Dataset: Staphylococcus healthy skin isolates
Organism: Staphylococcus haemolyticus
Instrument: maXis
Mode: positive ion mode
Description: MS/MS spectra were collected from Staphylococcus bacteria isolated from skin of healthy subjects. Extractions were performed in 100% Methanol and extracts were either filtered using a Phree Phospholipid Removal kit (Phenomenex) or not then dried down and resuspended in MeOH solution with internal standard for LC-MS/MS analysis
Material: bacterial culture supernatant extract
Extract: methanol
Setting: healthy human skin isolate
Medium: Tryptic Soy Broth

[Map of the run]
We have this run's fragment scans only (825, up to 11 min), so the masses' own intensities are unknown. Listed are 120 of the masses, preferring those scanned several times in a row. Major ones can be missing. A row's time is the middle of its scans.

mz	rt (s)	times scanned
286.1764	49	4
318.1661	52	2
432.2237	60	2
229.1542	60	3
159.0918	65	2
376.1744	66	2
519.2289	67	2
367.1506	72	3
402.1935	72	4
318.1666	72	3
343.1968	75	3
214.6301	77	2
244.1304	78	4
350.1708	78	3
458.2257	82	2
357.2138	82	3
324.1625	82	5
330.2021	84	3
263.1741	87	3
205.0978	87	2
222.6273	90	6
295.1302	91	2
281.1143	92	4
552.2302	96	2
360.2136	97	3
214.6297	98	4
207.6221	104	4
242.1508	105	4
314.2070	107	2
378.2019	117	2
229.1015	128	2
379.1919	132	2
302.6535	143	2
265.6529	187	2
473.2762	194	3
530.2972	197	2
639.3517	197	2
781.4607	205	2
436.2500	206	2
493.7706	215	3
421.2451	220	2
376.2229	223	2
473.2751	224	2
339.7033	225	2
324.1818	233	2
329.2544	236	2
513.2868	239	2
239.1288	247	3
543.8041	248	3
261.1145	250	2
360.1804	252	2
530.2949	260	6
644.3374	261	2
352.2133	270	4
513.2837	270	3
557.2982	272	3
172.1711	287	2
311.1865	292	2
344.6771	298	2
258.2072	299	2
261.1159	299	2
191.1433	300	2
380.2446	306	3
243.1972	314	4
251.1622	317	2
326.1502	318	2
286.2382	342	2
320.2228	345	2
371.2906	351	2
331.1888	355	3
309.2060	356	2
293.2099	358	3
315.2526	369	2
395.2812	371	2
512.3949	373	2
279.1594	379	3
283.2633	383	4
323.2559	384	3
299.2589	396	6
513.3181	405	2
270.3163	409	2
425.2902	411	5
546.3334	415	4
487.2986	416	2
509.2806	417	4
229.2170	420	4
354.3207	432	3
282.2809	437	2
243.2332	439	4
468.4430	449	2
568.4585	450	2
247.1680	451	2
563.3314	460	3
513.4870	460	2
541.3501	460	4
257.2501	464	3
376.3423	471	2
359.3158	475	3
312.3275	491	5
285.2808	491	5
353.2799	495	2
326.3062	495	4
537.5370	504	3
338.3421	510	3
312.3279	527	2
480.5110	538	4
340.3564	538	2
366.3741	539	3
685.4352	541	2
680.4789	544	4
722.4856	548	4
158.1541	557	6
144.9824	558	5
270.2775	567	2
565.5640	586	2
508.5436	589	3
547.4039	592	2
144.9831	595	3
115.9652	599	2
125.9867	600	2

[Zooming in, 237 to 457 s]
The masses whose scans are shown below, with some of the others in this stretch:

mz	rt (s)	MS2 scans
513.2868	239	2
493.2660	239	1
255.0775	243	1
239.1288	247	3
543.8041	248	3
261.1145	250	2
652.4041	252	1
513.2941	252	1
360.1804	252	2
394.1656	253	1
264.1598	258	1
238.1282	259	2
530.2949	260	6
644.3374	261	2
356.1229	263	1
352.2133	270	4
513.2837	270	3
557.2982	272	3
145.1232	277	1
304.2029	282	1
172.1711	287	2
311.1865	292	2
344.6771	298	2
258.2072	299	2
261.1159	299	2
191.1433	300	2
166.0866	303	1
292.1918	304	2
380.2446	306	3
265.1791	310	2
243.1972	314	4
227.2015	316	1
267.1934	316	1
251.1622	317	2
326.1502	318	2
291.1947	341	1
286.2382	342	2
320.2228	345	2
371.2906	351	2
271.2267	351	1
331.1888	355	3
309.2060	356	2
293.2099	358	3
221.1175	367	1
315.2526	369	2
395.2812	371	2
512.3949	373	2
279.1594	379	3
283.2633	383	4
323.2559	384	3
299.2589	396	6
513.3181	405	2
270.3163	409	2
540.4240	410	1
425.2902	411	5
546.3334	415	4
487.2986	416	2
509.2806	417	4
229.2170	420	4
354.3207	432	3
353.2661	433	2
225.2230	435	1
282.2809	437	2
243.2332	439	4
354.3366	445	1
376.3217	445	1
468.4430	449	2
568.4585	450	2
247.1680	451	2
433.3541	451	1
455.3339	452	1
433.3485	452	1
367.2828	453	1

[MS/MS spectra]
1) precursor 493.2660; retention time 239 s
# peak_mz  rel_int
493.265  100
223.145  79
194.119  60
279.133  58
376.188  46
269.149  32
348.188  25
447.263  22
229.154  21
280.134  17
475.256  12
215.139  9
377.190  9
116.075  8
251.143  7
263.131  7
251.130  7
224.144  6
Ion C24H37N4O7+, likely [M+H]+ of C24H36N4O7; structure open.

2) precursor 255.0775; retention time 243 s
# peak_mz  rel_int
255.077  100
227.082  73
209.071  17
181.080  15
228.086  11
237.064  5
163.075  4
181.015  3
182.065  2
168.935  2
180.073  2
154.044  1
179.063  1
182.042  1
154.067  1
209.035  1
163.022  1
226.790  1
Fragments: 237.064 C14H9N2O2+, 227.082 C13H11N2O2+, 209.071 C13H9N2O+. Ion C14H11N2O3+, likely [M+H]+ of C14H10N2O3; structure open.
Possible structures for C14H10N2O3 [M+H]+ (probability): 9H-Pyrido(3,4-b)indole-3-carboxylic acid, 1-acetyl-, CC(=O)c1nc(C(=O)O)cc2c1[nH]c1ccccc12, p=0.15; O=C(O)c1cc2c([nH]c3ccccc32)c(C=CO)n1 (in silico), p=0.05; 5-methyl-4-oxo-1H-1,10-phenanthroline-2-carboxylic acid, Cc1cc2cccnc2c2[nH]c(C(=O)O)cc(=O)c12, p=0.03; something else, p=0.77

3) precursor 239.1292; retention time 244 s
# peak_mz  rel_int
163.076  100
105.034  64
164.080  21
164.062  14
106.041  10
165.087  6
Assigned ions: 163.076 C10H11O2+, 105.034 C7H5O+. Ion C13H19O4+, likely [M+H]+ of C13H18O4; structure open. Likely class: Benzene and substituted derivatives.

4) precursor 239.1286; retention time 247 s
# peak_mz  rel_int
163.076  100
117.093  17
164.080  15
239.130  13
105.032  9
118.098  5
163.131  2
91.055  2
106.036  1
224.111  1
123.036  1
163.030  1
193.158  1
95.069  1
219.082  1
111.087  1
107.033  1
Assigned ions: 163.076 C10H11O2+, 105.032 C7H5O+. Ion C13H19O4+, likely [M+H]+ of C13H18O4; structure open.

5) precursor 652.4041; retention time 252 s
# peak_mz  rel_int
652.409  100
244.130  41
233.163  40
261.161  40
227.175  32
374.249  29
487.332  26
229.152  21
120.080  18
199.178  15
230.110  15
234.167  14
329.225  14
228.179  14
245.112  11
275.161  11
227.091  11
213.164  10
Assigned product ions: 245.112 C10H17N2O5+, 244.130 C10H18N3O4+, 233.163 C14H21N2O+, 229.152 C11H21N2O3+, 227.175 C12H23N2O2+, 120.080 C8H10N+. Best ion formula, uncertain: C36H54N5O6+.
Possible structures for C36H53N5O6 [M+H]+ (probability): CCC(C)C(NC(=O)C(CC(C)C)NC(=O)C(Cc1ccccc1)NC(=O)C(CC(C)C)NC(=O)C(N)Cc1ccccc1)C(=O)O, p=0.20; CC(C)CC(NC(=O)C(Cc1ccccc1)NC(=O)C(CC(C)C)NC(=O)C(CC(C)C)NC(=O)C(N)Cc1ccccc1)C(=O)O, p=0.18; something else, p=0.62

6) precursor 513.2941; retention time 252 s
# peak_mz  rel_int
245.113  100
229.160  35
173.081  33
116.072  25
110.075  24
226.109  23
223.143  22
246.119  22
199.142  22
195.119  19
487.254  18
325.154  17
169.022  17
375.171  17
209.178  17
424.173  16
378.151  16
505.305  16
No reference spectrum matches. No confident formula. Small ions: 116.072 C5H10NO2+.

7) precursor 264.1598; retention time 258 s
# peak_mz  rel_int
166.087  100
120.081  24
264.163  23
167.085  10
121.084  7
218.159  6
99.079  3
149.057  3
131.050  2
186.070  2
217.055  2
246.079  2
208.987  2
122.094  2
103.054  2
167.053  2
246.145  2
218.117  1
Fragment formulas: 167.085 C13H11+, 166.087 C9H12NO2+, 120.081 C8H10N+. [M+H]+ of C15H21NO3. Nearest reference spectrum Phe-C6:0, CCCCCC(=O)NC(Cc1ccccc1)C(=O)O; the fit is partial, so an isomer is as likely.

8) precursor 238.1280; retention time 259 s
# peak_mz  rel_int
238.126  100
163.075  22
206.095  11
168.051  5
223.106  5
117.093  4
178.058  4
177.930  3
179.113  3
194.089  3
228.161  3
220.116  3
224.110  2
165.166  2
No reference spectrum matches. No confident formula. Mass differences fit H2O to 220.116. Small ions: 117.093 C6H13O2+.

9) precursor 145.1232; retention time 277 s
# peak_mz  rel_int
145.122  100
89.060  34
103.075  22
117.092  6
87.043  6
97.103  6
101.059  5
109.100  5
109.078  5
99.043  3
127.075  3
Assigned product ions: 117.092 C6H13O2+, 103.075 C5H11O2+. Ion C8H17O2+, likely [M+H]+ of C8H16O2; structure open.
Possible structures for C8H16O2 [M+H]+ (probability): octanoate, CCCCCCCC(=O)O, p=0.23; 6-Methylheptanoic acid, CC(C)CCCCC(=O)O, p=0.05; Methyl heptanoate, CCCCCCC(=O)OC, p=0.04; something else, p=0.68

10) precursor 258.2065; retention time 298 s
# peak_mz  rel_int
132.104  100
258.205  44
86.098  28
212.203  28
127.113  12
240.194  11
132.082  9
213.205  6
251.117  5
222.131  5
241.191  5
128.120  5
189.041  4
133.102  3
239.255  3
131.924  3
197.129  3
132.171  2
Assigned ions: 212.203 C13H26NO+, 132.104 C6H14NO2+, 127.113 C8H15O+, 86.098 C5H12N+. Ion C14H28NO3+, likely [M+H]+ of C14H27NO3; structure open.
Possible structures for C14H27NO3 [M+H]+ (probability): Leu-C8:0, CCCCCCCC(=O)NC(CC(C)C)C(=O)O, p=0.14; 3-methyl-2-(octanoylamino)pentanoic acid, CCCCCCCC(=O)NC(C(=O)O)C(C)CC (in silico), p=0.06; something else, p=0.80

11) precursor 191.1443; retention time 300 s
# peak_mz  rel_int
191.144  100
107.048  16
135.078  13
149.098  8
Assigned ions: 149.098 C10H13O+, 135.078 C9H11O+, 107.048 C7H7O+. The ion is C13H19O+.

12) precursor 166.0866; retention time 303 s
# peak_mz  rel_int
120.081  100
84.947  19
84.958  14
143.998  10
The ion is C9H12NO2+. May be an in-source fragment.

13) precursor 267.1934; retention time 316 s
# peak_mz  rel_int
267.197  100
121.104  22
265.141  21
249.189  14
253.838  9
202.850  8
Best ion formula, uncertain: C16H27O3+. This ion alone may not settle the call.

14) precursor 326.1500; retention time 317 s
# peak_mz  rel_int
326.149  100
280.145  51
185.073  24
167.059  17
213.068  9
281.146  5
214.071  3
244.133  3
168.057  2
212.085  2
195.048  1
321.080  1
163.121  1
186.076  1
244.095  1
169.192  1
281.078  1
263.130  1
Peaks explained: 280.145 C17H18N3O+, 185.073 C11H9N2O+. Ion C18H20N3O3+, likely [M+H]+ of C18H19N3O3; structure open.
Possible structures for C18H19N3O3 [M+H]+ (probability): CCC(C)C(NC(=O)c1cc2c(cn1)[nH]c1ccccc12)C(=O)O, p=0.12; CCC(C)C(NC(=O)c1nccc2c1[nH]c1ccccc12)C(=O)O (in silico), p=0.09; CC(C)CC(NC(=O)c1cc2c(cn1)[nH]c1ccccc12)C(=O)O, p=0.05; something else, p=0.74

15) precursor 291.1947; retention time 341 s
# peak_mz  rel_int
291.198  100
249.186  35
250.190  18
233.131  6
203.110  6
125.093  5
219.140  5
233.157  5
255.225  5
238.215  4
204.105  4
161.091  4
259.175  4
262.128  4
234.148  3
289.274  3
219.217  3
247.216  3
The ion is C18H27O3+.

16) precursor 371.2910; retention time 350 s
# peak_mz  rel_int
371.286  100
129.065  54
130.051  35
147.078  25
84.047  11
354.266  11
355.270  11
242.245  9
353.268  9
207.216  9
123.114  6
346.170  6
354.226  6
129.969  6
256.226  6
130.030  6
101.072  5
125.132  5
Fragments: 130.051 C5H8NO3+, 129.065 C5H9N2O2+. The ion is C20H39N2O4+.

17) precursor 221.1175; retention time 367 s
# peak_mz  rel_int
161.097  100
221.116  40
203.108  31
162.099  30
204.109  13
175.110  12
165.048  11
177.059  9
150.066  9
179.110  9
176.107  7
The ion is C13H17O3+.

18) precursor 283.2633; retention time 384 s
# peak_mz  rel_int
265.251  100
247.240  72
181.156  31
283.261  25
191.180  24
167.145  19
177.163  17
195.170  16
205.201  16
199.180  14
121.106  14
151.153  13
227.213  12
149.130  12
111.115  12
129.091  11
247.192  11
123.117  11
Peaks explained: 265.251 C18H33O+, 247.240 C18H31+, 181.156 C12H21O+. The ion is C18H35O2+.

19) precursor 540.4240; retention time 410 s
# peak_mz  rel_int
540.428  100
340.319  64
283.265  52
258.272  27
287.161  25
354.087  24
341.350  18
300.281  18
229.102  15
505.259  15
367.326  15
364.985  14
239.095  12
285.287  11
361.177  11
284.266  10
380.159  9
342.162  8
Best ion formula, uncertain: C31H58NO6+.

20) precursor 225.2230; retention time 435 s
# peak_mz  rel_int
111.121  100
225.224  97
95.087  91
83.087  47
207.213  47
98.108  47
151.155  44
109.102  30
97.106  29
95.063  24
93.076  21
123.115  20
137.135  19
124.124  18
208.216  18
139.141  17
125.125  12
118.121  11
The ion is C15H29O+. This scan alone may not settle the call.

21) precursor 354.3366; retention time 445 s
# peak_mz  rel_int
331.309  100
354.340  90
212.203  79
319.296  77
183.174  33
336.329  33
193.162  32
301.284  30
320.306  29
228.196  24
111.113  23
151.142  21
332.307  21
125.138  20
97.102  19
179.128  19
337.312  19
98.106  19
Fragments: 319.296 C22H39O+, 212.203 C13H26NO+, 183.174 C12H23O+. Best ion formula, uncertain: C22H44NO2+. Much of the strong signal is not assigned to this ion.

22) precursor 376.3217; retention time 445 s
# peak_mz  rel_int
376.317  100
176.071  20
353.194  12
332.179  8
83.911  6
Best ion formula, uncertain: C22H43NNaO2+. This ion alone may not settle the call.

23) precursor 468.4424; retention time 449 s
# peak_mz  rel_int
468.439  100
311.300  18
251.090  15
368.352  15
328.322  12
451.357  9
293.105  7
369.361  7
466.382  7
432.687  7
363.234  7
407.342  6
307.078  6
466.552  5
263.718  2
Best ion formula, uncertain: C29H58NO3+. This scan alone may not settle the call.

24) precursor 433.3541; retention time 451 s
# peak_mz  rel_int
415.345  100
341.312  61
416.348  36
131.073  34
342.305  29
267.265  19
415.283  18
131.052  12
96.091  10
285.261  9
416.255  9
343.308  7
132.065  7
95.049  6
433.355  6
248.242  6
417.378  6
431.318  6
Best ion formula, uncertain: C24H49O6+. This scan alone may not settle the call. Much of the strong signal is not assigned to this ion.

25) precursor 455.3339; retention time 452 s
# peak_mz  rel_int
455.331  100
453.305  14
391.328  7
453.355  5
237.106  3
Best ion formula, uncertain: C24H48NaO6+. This ion alone may not settle the call.

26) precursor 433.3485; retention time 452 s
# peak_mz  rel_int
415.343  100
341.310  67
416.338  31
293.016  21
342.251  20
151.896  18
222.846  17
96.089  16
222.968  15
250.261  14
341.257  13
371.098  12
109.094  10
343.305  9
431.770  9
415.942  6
Best ion formula, uncertain: C24H49O6+. This scan alone may not settle the call. Much of the strong signal is not assigned to this ion.

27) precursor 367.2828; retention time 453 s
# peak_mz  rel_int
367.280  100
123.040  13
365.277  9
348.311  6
The ion is C20H40NaO4+. This ion alone may not settle the call.

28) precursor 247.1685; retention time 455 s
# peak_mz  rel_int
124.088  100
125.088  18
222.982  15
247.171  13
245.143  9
Best ion formula, uncertain: C12H19N6+. This scan alone may not settle the call.

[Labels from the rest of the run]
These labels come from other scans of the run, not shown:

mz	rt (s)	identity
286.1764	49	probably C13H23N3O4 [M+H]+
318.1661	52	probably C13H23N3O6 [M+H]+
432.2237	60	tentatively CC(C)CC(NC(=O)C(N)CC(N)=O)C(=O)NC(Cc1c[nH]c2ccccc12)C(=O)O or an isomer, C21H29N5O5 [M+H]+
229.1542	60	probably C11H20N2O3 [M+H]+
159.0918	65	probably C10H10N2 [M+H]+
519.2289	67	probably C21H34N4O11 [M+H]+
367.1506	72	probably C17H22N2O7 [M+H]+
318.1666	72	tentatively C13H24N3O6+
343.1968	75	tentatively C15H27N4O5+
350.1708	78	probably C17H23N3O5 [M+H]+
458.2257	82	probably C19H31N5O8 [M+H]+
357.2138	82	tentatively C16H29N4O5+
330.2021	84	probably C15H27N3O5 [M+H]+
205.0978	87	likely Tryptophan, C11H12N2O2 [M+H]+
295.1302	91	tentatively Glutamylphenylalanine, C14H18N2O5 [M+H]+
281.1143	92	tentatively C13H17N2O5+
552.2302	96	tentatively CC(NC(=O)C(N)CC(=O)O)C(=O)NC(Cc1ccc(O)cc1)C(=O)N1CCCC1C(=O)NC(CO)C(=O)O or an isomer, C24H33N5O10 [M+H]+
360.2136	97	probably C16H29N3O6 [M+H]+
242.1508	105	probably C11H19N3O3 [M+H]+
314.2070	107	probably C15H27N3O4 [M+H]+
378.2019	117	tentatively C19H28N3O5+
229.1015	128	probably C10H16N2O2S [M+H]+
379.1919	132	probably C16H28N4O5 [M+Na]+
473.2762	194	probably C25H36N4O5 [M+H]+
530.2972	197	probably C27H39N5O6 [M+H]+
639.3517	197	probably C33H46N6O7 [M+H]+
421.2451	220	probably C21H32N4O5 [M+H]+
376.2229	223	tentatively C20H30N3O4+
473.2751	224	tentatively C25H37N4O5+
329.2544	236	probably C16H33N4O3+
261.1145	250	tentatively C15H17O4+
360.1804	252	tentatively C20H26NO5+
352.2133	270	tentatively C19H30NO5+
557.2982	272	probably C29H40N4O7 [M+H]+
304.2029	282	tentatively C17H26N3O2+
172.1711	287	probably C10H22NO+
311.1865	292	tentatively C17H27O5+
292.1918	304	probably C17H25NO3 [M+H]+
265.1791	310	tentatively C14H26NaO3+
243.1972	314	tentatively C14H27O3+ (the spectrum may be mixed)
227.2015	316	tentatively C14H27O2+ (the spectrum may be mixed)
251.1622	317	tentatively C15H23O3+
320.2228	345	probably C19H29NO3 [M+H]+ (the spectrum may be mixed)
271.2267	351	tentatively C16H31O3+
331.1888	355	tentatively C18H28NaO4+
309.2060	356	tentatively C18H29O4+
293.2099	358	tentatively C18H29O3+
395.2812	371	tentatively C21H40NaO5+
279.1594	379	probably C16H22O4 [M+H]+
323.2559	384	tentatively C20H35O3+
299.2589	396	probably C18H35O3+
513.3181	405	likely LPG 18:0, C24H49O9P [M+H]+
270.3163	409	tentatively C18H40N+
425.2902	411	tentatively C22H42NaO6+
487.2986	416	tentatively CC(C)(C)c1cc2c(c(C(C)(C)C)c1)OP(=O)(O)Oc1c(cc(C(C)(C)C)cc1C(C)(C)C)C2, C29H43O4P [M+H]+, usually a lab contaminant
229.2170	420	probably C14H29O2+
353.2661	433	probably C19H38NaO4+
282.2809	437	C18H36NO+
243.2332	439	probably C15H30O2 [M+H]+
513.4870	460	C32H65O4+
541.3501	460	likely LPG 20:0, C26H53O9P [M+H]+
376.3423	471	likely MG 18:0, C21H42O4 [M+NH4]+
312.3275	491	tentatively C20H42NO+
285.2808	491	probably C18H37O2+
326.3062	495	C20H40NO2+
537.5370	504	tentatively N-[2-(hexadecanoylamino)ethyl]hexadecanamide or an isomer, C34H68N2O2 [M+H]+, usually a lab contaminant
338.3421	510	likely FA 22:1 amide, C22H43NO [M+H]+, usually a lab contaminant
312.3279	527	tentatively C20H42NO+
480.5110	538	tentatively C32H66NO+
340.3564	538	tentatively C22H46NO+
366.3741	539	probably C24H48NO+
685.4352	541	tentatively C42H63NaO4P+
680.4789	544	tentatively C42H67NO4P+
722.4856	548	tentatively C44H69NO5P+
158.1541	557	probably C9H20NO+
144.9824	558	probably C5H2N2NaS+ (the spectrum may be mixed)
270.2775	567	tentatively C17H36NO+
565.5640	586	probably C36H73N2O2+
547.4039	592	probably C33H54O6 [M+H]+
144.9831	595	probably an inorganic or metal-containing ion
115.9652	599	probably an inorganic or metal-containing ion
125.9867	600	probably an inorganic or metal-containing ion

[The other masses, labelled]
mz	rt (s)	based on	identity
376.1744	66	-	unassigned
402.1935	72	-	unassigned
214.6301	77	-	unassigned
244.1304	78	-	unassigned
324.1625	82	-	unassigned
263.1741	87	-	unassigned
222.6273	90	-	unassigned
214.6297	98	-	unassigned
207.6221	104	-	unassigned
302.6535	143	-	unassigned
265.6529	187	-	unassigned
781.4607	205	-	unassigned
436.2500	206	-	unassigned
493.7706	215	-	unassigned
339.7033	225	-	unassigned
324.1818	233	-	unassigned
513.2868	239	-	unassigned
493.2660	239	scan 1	probably C24H36N4O7 [M+H]+
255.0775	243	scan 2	probably C14H10N2O3 [M+H]+
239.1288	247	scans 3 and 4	probably C13H18O4 [M+H]+
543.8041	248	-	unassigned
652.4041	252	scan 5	tentatively C36H54N5O6+
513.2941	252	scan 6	unassigned
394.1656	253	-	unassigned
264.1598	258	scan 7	tentatively Phe-C6:0 or an isomer, C15H21NO3 [M+H]+
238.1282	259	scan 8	unassigned
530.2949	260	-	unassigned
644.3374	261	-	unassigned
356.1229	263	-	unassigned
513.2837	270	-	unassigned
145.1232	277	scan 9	probably C8H16O2 [M+H]+
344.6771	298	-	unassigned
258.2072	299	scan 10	probably C14H27NO3 [M+H]+
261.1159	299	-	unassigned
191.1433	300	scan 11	C13H19O+
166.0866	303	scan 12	C9H12NO2+
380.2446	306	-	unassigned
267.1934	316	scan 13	tentatively C16H27O3+
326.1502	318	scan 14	probably C18H19N3O3 [M+H]+
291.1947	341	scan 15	C18H27O3+
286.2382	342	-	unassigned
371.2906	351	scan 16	C20H39N2O4+
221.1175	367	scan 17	C13H17O3+
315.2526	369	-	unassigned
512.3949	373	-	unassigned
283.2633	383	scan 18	C18H35O2+
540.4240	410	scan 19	tentatively C31H58NO6+
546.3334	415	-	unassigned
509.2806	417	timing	probably [M+Na]+ of the molecule that gives 487.2986 (C29H43O4P), usually a lab contaminant
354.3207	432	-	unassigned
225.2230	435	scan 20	probably C15H29O+
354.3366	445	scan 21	tentatively C22H44NO2+ (the spectrum may be mixed)
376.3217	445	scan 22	tentatively C22H43NNaO2+
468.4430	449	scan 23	tentatively C29H58NO3+
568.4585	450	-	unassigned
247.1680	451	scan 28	tentatively C12H19N6+
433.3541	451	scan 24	tentatively C24H49O6+ (the spectrum may be mixed)
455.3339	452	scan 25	tentatively C24H48NaO6+
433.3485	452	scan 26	tentatively C24H49O6+ (the spectrum may be mixed)
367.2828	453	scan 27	probably C20H40NaO4+
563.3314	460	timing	probably [M+Na]+ of the molecule that gives 541.3501 (likely LPG 20:0)
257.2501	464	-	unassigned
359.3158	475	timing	probably [M+H]+ of the molecule that gives 376.3423 (likely MG 18:0)
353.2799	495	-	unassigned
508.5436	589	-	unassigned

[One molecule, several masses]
- At 416 s, 2 masses probably come from one molecule, tentatively CC(C)(C)c1cc2c(c(C(C)(C)C)c1)OP(=O)(O)Oc1c(cc(C(C)(C)C)cc1C(C)(C)C)C2 (C29H43O4P), usually a lab contaminant: 487.2986 [M+H]+ and 509.2806 [M+Na]+.
- At 460 s, 2 masses probably come from one molecule, likely LPG 20:0 (C26H53O9P): 541.3501 [M+H]+ and 563.3314 [M+Na]+.
- At 471 s, 2 masses probably come from one molecule, likely MG 18:0 (C21H42O4): 376.3423 [M+NH4]+ and 359.3158 [M+H]+.